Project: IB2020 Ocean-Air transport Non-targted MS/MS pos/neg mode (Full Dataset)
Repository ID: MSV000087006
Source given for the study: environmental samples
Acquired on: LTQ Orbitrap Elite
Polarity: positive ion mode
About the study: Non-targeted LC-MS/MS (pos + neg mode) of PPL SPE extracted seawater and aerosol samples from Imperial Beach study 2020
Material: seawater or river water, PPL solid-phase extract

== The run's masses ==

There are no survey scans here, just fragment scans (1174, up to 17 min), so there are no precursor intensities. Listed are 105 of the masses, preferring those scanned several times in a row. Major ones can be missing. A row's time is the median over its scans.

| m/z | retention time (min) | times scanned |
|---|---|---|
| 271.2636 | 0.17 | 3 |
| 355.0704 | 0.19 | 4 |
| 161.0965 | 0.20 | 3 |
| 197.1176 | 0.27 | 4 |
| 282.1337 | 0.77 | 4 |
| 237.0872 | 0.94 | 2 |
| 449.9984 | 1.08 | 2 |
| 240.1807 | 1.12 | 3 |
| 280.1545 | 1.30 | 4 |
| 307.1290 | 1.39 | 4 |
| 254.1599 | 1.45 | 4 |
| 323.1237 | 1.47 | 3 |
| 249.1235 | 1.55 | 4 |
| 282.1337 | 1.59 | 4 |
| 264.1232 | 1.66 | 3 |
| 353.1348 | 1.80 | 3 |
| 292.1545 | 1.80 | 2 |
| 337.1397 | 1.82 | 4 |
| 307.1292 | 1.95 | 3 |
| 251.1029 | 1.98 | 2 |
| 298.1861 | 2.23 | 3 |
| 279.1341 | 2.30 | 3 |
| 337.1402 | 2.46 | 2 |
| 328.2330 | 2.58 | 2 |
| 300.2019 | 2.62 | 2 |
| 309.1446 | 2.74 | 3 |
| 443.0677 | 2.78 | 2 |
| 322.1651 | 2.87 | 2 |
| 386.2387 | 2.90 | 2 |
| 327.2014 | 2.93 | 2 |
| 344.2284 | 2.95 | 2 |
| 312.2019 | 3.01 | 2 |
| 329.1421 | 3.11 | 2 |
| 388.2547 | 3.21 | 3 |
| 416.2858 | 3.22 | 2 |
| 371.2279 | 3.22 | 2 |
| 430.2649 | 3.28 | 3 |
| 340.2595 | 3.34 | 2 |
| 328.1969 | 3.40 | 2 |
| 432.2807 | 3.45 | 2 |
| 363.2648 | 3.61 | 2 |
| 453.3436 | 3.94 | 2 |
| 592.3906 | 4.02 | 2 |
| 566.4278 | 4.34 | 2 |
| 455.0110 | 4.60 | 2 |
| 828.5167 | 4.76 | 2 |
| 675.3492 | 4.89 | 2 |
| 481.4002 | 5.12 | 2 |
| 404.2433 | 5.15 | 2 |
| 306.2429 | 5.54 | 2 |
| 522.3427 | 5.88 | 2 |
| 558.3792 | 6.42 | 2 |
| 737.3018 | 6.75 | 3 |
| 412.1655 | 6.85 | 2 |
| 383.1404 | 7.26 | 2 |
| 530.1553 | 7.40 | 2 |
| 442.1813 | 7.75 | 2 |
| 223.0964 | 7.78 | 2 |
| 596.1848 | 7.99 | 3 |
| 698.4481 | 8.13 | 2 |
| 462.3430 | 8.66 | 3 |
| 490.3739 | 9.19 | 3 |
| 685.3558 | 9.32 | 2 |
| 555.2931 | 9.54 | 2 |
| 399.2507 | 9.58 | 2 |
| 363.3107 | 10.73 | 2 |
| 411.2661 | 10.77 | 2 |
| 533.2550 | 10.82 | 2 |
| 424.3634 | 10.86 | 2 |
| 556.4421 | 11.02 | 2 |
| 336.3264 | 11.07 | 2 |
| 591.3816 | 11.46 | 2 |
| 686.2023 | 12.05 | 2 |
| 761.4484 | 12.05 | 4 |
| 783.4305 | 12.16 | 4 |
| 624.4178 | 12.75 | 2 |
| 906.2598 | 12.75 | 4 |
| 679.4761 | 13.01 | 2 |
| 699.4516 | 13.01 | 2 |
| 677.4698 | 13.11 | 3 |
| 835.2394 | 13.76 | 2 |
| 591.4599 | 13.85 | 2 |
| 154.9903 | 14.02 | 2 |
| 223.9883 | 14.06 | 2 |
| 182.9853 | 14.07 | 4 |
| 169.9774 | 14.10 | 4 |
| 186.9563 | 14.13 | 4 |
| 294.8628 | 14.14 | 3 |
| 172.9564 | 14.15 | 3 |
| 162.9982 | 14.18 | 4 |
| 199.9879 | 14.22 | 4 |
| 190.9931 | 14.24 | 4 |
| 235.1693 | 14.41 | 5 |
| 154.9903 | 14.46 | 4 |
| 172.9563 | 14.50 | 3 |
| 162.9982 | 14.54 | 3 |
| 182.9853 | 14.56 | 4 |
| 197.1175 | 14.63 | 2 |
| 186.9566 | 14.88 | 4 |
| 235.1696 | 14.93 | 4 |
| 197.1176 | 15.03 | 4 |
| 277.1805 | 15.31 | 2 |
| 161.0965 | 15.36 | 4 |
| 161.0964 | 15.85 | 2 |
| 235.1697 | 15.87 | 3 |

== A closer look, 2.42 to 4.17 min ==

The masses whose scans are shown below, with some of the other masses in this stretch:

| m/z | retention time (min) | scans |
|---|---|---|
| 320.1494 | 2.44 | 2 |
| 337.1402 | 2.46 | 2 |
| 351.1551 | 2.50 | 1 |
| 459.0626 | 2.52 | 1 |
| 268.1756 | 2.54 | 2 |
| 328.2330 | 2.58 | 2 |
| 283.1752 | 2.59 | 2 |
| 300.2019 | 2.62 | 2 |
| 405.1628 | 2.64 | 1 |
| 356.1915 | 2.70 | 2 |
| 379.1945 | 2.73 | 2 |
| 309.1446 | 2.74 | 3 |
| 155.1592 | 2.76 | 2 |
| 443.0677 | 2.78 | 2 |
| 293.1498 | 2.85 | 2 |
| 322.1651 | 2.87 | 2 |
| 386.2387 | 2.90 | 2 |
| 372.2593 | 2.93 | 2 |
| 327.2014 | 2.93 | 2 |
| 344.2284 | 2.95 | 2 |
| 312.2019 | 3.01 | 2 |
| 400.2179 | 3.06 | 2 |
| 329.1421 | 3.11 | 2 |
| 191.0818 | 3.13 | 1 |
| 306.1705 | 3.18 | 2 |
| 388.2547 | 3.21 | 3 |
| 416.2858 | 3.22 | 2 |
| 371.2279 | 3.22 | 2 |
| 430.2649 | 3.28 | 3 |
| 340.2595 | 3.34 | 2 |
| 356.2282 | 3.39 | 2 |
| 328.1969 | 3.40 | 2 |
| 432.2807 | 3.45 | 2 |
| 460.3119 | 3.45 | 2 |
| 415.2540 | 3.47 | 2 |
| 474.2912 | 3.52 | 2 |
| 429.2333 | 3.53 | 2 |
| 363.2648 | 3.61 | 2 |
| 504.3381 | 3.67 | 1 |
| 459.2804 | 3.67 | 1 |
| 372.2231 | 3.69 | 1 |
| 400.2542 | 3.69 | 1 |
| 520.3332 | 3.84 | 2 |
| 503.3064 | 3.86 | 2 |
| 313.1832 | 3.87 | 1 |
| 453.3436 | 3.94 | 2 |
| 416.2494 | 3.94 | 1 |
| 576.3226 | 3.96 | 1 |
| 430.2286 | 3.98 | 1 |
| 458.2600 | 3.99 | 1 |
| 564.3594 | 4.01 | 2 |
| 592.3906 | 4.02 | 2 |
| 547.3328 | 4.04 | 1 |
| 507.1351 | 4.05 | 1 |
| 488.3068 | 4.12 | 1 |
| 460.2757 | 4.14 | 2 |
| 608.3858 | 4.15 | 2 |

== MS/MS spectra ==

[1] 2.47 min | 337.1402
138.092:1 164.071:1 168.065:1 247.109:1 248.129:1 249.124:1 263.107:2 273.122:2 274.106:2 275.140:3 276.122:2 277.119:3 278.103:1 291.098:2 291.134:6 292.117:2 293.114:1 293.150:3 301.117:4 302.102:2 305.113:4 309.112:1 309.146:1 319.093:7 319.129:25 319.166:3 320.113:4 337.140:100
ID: Tentative composition C16H21N2O6+.

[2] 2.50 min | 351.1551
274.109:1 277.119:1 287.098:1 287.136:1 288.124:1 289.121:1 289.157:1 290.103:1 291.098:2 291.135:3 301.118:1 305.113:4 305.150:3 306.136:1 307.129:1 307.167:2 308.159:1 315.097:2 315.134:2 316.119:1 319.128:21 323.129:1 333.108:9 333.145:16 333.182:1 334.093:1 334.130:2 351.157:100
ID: Mass differences fit CH4O to 319.128, 2 H2O to 315.134, C2H6O to 305.113. No confident formula. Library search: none.

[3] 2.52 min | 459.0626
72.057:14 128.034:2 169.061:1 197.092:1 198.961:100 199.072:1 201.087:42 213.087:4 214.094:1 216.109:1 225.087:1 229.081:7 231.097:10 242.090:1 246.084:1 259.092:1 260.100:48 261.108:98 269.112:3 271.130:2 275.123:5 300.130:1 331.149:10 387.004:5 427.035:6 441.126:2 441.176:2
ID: Formula candidates: C18H20ClN2O8S+, score 0.28. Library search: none.

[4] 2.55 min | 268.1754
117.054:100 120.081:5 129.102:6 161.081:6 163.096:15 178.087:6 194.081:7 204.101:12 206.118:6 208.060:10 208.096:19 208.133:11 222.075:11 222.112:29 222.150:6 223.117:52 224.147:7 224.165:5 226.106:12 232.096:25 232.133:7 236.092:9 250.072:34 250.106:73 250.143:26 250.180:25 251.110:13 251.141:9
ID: Ion formula C11H26NO6+; adduct and structure open. A better scan would help confirm this.

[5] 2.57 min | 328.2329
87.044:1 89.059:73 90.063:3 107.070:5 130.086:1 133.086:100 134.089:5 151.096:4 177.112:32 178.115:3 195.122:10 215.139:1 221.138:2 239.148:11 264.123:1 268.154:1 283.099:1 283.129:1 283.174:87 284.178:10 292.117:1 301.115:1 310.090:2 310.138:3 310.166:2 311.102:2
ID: [M+NH4]+ of C14H30O7; best candidate, uncertain: CCOCCOCCOCCOCCOCCOCCO. Class: Organooxygen compounds.
Candidates for C14H30O7 [M+NH4]+, with the chance of each: 62% CCOCCOCCOCCOCCOCCOCCO; 38% other
Annotated peaks: 283.174 C12H27O7+ (C2H7N lost); 239.148 C10H23O6+ (C4H11NO lost); 195.122 C8H19O5+; 177.112 C8H17O4+; 151.096 C6H15O4+; 133.086 C6H13O3+; 107.070 C4H11O3+; 89.059 C4H9O2+

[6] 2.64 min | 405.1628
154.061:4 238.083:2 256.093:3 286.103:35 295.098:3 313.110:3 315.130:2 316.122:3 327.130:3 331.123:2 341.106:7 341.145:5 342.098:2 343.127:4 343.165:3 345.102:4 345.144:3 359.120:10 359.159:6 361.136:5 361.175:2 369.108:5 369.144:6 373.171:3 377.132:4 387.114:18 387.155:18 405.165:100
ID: Mass differences fit C2H6O to 359.120, CH2O2 + H2O to 341.145. Fragments with one fitting formula: 154.061 C6H8N3O2+. No confident formula. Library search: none.

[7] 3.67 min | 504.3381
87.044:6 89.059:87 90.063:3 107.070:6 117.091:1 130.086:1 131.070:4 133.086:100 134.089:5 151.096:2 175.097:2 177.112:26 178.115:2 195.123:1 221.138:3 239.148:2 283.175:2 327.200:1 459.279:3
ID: [M+NH4]+ of C22H46O11; best candidate, uncertain: CCOCCOCCOCCOCCOCCOCCOCCOCCOCCOCCO. Class: Organooxygen compounds.
Candidates for C22H46O11 [M+NH4]+, with the chance of each: 64% CCOCCOCCOCCOCCOCCOCCOCCOCCOCCOCCO; 3% OCCOCCOCCOCCOCCCCOCCOCCOCCOCCOCCO; 33% other
Annotated peaks: 177.112 C8H17O4+; 133.086 C6H13O3+; 107.070 C4H11O3+; 89.059 C4H9O2+; 87.044 C4H7O2+

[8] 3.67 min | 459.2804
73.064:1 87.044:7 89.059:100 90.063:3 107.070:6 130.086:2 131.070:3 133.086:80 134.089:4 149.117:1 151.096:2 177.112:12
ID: [M+H]+ of C20H42O11, probably decaethylene glycol, OCCOCCOCCOCCOCCOCCOCCOCCOCCOCCO. Class: Organooxygen compounds.
Candidates for C20H42O11 [M+H]+, with the chance of each: 72% decaethylene glycol, OCCOCCOCCOCCOCCOCCOCCOCCOCCOCCO; 28% other
Annotated peaks: 177.112 C8H17O4+ (piece *CCOCCOCCOCCO); 133.086 C6H13O3+ (piece *CCOCCOCCO); 107.070 C4H11O3+ (piece *OCCOCCO); 89.059 C4H9O2+ (piece *CCOCCO); 87.044 C4H7O2+

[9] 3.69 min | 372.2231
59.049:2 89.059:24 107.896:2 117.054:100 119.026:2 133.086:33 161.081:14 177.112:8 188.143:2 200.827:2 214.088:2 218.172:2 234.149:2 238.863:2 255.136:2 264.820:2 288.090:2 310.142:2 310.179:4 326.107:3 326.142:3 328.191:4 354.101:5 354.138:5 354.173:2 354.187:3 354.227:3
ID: Formula candidates: C15H34NO9+, score 0.65. Assuming C15H34NO9+: fragment formulas: 177.112 C8H17O4+, 161.081 C7H13O4+, 133.086 C6H13O3+, 117.054 C5H9O3+, 89.059 C4H9O2+. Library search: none.

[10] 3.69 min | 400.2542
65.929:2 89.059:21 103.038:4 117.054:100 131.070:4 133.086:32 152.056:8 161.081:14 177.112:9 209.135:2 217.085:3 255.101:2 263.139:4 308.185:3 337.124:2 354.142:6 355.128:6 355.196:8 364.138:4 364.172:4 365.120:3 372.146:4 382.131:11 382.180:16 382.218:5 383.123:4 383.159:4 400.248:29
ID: Likely formula C17H34O9 ([M+NH4]+, ion C17H38NO9+). Class: Carboxylic acids and derivatives.
Candidates for C17H34O9 [M+NH4]+, with the chance of each: 50% CCOCCOCCOCCOCCOCCOCCOCC(=O)OC; 14% CCOC(=O)CCOCCOCCOCCOCCOCCOCCO; 36% other
Annotated peaks: 400.248 precursor; 355.196 C15H31O9+ (C2H7N lost); 177.112 C8H17O4+; 161.081 C7H13O4+; 133.086 C6H13O3+; 117.054 C5H9O3+; 103.038 C4H7O3+; 89.059 C4H9O2+

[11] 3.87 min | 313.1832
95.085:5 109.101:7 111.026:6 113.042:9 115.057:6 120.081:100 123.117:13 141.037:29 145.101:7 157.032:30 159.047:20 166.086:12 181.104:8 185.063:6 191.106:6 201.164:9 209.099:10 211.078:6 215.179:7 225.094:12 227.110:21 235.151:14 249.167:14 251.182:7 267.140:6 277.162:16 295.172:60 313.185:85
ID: Mass differences fit H2O to 295.172, 2 H2O to 277.162, CH2O2 + H2O to 249.167. Fragments with one fitting formula: 123.117 C9H15+, 109.101 C8H13+, 95.085 C7H11+. No confident formula. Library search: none.

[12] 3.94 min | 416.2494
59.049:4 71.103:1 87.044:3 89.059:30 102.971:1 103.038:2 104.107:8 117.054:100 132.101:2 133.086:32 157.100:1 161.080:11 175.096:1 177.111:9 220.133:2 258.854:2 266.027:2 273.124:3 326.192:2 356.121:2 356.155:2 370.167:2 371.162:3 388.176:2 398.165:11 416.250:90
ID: [M+NH4]+ of C17H34O10; best candidate, uncertain: COC(=O)COCCOCCOCCOCCOCCOCCOCCO. Class: Carboxylic acids and derivatives.
Candidates for C17H34O10 [M+NH4]+, with the chance of each: 69% COC(=O)COCCOCCOCCOCCOCCOCCOCCO; 4% O=C(O)CCOCCOCCOCCOCCOCCOCCOCCO; 27% other
Annotated peaks: 416.250 precursor; 177.111 C8H17O4+; 161.080 C7H13O4+; 133.086 C6H13O3+; 117.054 C5H9O3+; 89.059 C4H9O2+

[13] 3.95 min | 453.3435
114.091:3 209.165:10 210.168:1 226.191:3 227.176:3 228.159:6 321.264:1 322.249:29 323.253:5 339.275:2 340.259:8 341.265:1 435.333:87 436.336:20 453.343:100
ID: [M+H]+ of C24H44N4O4; best candidate, uncertain: O=C1CCCCCNC(=O)CCCCCNC(=O)CCCCCNC(=O)CCCCCN1. Class: Lactams.
Candidates for C24H44N4O4 [M+H]+, with the chance of each: 65% O=C1CCCCCNC(=O)CCCCCNC(=O)CCCCCNC(=O)CCCCCN1; 35% other
Annotated peaks: 453.343 precursor; 435.333 C24H43N4O3+ (H2O lost); 340.259 C18H34N3O3+; 322.249 C18H32N3O2+; 228.159 C12H22NO3+; 209.165 C12H21N2O+

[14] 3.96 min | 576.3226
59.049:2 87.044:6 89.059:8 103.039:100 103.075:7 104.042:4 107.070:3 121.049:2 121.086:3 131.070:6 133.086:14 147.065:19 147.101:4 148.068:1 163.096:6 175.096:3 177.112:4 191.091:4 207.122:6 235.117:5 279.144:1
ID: Tentatively COC(=O)CCOCCOCCOCCOCCOCCOCCOCCOCCOCCOCC(=O)O or a related isomer (C24H46O14, [M+NH4]+). Class: Carboxylic acids and derivatives.
Candidates for C24H46O14 [M+NH4]+, with the chance of each: 27% COC(=O)CCOCCOCCOCCOCCOCCOCCOCCOCCOCCOCC(=O)O; 14% O=CCOCCOCCOCCOCCOCCOCCOCCOCCOCCOCCOCC(=O)O; 14% CC(=O)OCCOCCOCCOCCOCCOCCOCCOCCOCCOCCOCC(=O)O; 4% COC(=O)COCCOCCOCCOCCOCCOCCOCCOCCOCCOCC(=O)OC; 41% other
Annotated peaks: 235.117 C10H19O6+; 207.122 C9H19O5+; 191.091 C8H15O5+; 163.096 C7H15O4+; 147.065 C6H11O4+; 133.086 C6H13O3+; 131.070 C6H11O3+; 103.075 C5H11O2+; 103.039 C4H7O3+; 89.059 C4H9O2+; 87.044 C4H7O2+

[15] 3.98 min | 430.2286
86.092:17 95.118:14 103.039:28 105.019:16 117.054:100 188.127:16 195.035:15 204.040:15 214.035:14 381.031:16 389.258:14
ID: Fragments with one fitting formula: 117.054 C5H9O3+, 103.039 C4H7O3+. No confident formula. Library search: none.

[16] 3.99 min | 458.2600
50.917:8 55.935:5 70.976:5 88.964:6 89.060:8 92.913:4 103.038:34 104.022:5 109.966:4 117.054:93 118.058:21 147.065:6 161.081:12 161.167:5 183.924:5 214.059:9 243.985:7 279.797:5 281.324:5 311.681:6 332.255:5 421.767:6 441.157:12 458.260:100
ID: Tentative composition C19H40NO11+. A better scan would help confirm this.
Candidates, with the chance of each: 8% NOCCOCCOCCOCCOCCOCCOCCOCCOCCC(=O)O as [M+H]+; 3% COC(=O)COCCOCCOCCOCCOCCOCCOCCOC(C)=O as [M+NH4]+; 89% other
Annotated peaks: 458.260 precursor; 161.081 C7H13O4+; 147.065 C6H11O4+; 117.054 C5H9O3+; 103.038 C4H7O3+; 89.060 C4H9O2+

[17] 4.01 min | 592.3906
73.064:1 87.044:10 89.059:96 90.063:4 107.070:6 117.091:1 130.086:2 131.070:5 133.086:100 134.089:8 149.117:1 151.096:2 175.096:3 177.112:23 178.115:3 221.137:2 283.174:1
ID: Likely formula C26H54O13 ([M+NH4]+, ion C26H58NO13+). Class: Organooxygen compounds.
Candidates for C26H54O13 [M+NH4]+, with the chance of each: 43% CCOCCOCCOCCOCCOCCOCCOCCOCCOCCOCCOCCOCCO; 5% OCCOCCOCCOCCOCCOCCCCOCCOCCOCCOCCOCCOCCO; 52% other
Annotated peaks: 177.112 C8H17O4+; 133.086 C6H13O3+; 131.070 C6H11O3+; 107.070 C4H11O3+; 89.059 C4H9O2+; 87.044 C4H7O2+

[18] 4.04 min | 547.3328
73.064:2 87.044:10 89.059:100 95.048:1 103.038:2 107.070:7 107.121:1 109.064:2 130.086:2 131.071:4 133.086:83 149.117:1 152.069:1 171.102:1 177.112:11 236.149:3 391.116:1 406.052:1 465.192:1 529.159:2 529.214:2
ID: [M+H]+ of C24H50O13, probably dodecaethylene glycol, OCCOCCOCCOCCOCCOCCOCCOCCOCCOCCOCCOCCO. Class: Organooxygen compounds.
Candidates for C24H50O13 [M+H]+, with the chance of each: 84% dodecaethylene glycol, OCCOCCOCCOCCOCCOCCOCCOCCOCCOCCOCCOCCO; 16% other
Annotated peaks: 177.112 C8H17O4+ (piece *CCOCCOCCOCCO); 133.086 C6H13O3+ (piece *CCOCCOCCO); 107.070 C4H11O3+ (piece *OCCOCCO); 89.059 C4H9O2+ (piece *CCOCCO); 87.044 C4H7O2+

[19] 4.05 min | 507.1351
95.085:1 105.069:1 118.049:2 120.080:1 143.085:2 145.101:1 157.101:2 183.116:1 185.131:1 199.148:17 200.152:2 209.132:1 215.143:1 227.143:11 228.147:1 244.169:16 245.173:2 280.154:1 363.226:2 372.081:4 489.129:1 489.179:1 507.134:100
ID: Fragments with one fitting formula: 143.085 C11H11+, 118.049 C4H8NO3+. Formula candidates: C17H29N2NaO12P+, score 0.09. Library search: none.

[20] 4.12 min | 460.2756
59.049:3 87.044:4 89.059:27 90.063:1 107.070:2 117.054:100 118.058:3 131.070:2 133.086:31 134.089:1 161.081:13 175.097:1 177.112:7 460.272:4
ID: [M+NH4]+ of C19H38O11, probably COC(=O)COCCOCCOCCOCCOCCOCCOCCOCCO.
Candidates for C19H38O11 [M+NH4]+, with the chance of each: 74% COC(=O)COCCOCCOCCOCCOCCOCCOCCOCCO; 5% O=C(O)CCOCCOCCOCCOCCOCCOCCOCCOCCO; 21% other
Annotated peaks: 460.272 precursor; 177.112 C8H17O4+ (piece *CCOCCOCCOCCO); 161.081 C7H13O4+; 133.086 C6H13O3+ (piece *CCOCCOCCO); 117.054 C5H9O3+; 89.059 C4H9O2+ (piece *CCOCCO)

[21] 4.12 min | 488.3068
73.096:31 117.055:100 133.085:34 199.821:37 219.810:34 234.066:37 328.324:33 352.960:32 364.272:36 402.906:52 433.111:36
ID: Ion formula C21H46NO11+; adduct and structure open. A better scan would help confirm this.

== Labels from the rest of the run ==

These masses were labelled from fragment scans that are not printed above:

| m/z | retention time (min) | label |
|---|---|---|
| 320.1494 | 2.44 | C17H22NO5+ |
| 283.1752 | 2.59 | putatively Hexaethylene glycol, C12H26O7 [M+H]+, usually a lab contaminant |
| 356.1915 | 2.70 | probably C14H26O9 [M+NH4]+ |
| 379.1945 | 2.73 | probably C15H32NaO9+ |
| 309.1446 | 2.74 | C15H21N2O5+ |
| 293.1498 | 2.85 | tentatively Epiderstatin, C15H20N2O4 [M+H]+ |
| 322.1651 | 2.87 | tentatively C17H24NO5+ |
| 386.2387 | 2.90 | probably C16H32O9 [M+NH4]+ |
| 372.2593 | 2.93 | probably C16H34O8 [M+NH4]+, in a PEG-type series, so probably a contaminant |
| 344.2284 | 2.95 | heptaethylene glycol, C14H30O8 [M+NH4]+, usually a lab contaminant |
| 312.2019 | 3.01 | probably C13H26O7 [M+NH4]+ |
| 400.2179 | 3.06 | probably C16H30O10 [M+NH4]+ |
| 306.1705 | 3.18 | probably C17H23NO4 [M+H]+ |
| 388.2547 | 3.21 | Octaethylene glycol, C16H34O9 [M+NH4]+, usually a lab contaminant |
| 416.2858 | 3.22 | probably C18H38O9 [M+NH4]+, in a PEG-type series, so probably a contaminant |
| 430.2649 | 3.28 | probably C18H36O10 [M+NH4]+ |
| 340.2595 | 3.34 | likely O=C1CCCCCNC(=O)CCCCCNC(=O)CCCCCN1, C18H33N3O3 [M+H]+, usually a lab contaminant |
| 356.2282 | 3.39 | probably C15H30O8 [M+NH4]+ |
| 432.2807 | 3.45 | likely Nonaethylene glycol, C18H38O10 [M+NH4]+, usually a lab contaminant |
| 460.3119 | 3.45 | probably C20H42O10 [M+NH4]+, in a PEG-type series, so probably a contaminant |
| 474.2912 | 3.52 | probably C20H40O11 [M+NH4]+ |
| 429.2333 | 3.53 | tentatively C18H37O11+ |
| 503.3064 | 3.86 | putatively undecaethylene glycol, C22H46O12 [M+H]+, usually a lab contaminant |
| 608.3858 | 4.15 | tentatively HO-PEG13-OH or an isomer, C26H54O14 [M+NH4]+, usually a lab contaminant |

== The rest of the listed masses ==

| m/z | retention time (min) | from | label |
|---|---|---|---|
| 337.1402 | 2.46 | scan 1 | tentatively C16H21N2O6+ |
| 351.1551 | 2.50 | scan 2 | unknown |
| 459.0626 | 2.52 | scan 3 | unknown |
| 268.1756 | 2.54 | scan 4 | probably C11H26NO6+ |
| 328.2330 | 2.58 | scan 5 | tentatively CCOCCOCCOCCOCCOCCOCCO, C14H30O7 [M+NH4]+, usually a lab contaminant |
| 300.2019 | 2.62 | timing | probably [M+NH4]+ of the molecule that gives 283.1752 (putatively Hexaethylene glycol), usually a lab contaminant |
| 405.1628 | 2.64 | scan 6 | unknown |
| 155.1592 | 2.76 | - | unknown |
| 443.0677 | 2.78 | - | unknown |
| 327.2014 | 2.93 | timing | probably [M+H]+ of the molecule that gives 344.2284 (heptaethylene glycol), usually a lab contaminant |
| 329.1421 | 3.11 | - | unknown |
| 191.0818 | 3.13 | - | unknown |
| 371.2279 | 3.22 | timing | probably [M+H]+ of the molecule that gives 388.2547 (Octaethylene glycol), usually a lab contaminant |
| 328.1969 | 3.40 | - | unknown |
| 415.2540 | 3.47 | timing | probably [M+H]+ of the molecule that gives 432.2807 (likely Nonaethylene glycol), usually a lab contaminant |
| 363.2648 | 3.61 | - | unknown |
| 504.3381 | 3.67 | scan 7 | tentatively CCOCCOCCOCCOCCOCCOCCOCCOCCOCCOCCO, C22H46O11 [M+NH4]+, usually a lab contaminant |
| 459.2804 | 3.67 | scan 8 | likely decaethylene glycol, C20H42O11 [M+H]+, usually a lab contaminant |
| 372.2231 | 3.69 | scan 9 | unknown |
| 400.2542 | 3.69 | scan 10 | probably C17H34O9 [M+NH4]+ |
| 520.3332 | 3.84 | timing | probably [M+NH4]+ of the molecule that gives 503.3064 (putatively undecaethylene glycol), usually a lab contaminant |
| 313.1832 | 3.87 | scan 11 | unknown |
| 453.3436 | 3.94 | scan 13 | tentatively O=C1CCCCCNC(=O)CCCCCNC(=O)CCCCCNC(=O)CCCCCN1, C24H44N4O4 [M+H]+, usually a lab contaminant |
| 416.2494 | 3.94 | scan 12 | tentatively COC(=O)COCCOCCOCCOCCOCCOCCOCCO, C17H34O10 [M+NH4]+, usually a lab contaminant |
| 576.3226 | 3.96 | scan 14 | tentatively COC(=O)CCOCCOCCOCCOCCOCCOCCOCCOCCOCCOCC(=O)O or an isomer, C24H46O14 [M+NH4]+, usually a lab contaminant |
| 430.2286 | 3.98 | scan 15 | unknown |
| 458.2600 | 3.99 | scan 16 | tentatively C19H40NO11+ |
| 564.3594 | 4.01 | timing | probably [M+NH4]+ of the molecule that gives 547.3328 (likely dodecaethylene glycol), usually a lab contaminant |
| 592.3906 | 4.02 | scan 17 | probably C26H54O13 [M+NH4]+, in a PEG-type series, so probably a contaminant |
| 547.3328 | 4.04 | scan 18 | likely dodecaethylene glycol, C24H50O13 [M+H]+, usually a lab contaminant |
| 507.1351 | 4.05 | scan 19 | unknown |
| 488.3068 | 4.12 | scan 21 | probably C21H46NO11+ |
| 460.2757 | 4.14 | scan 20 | likely COC(=O)COCCOCCOCCOCCOCCOCCOCCOCCO, C19H38O11 [M+NH4]+, usually a lab contaminant |

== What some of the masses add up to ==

- At 2.59 min, 2 masses probably come from one molecule, putatively Hexaethylene glycol (C12H26O7), usually a lab contaminant: 283.1752 [M+H]+ and 300.2019 [M+NH4]+.
- At 2.95 min, 2 masses probably come from one molecule, heptaethylene glycol (C14H30O8), usually a lab contaminant: 344.2284 [M+NH4]+ and 327.2014 [M+H]+.
- At 3.21 min, 2 masses probably come from one molecule, Octaethylene glycol (C16H34O9), usually a lab contaminant: 388.2547 [M+NH4]+ and 371.2279 [M+H]+.
- At 3.45 min, 2 masses probably come from one molecule, likely Nonaethylene glycol (C18H38O10), usually a lab contaminant: 432.2807 [M+NH4]+ and 415.2540 [M+H]+.
- At 3.86 min, 2 masses probably come from one molecule, putatively undecaethylene glycol (C22H46O12), usually a lab contaminant: 503.3064 [M+H]+ and 520.3332 [M+NH4]+.
- At 4.04 min, 2 masses probably come from one molecule, likely dodecaethylene glycol (C24H50O13), usually a lab contaminant: 547.3328 [M+H]+ and 564.3594 [M+NH4]+.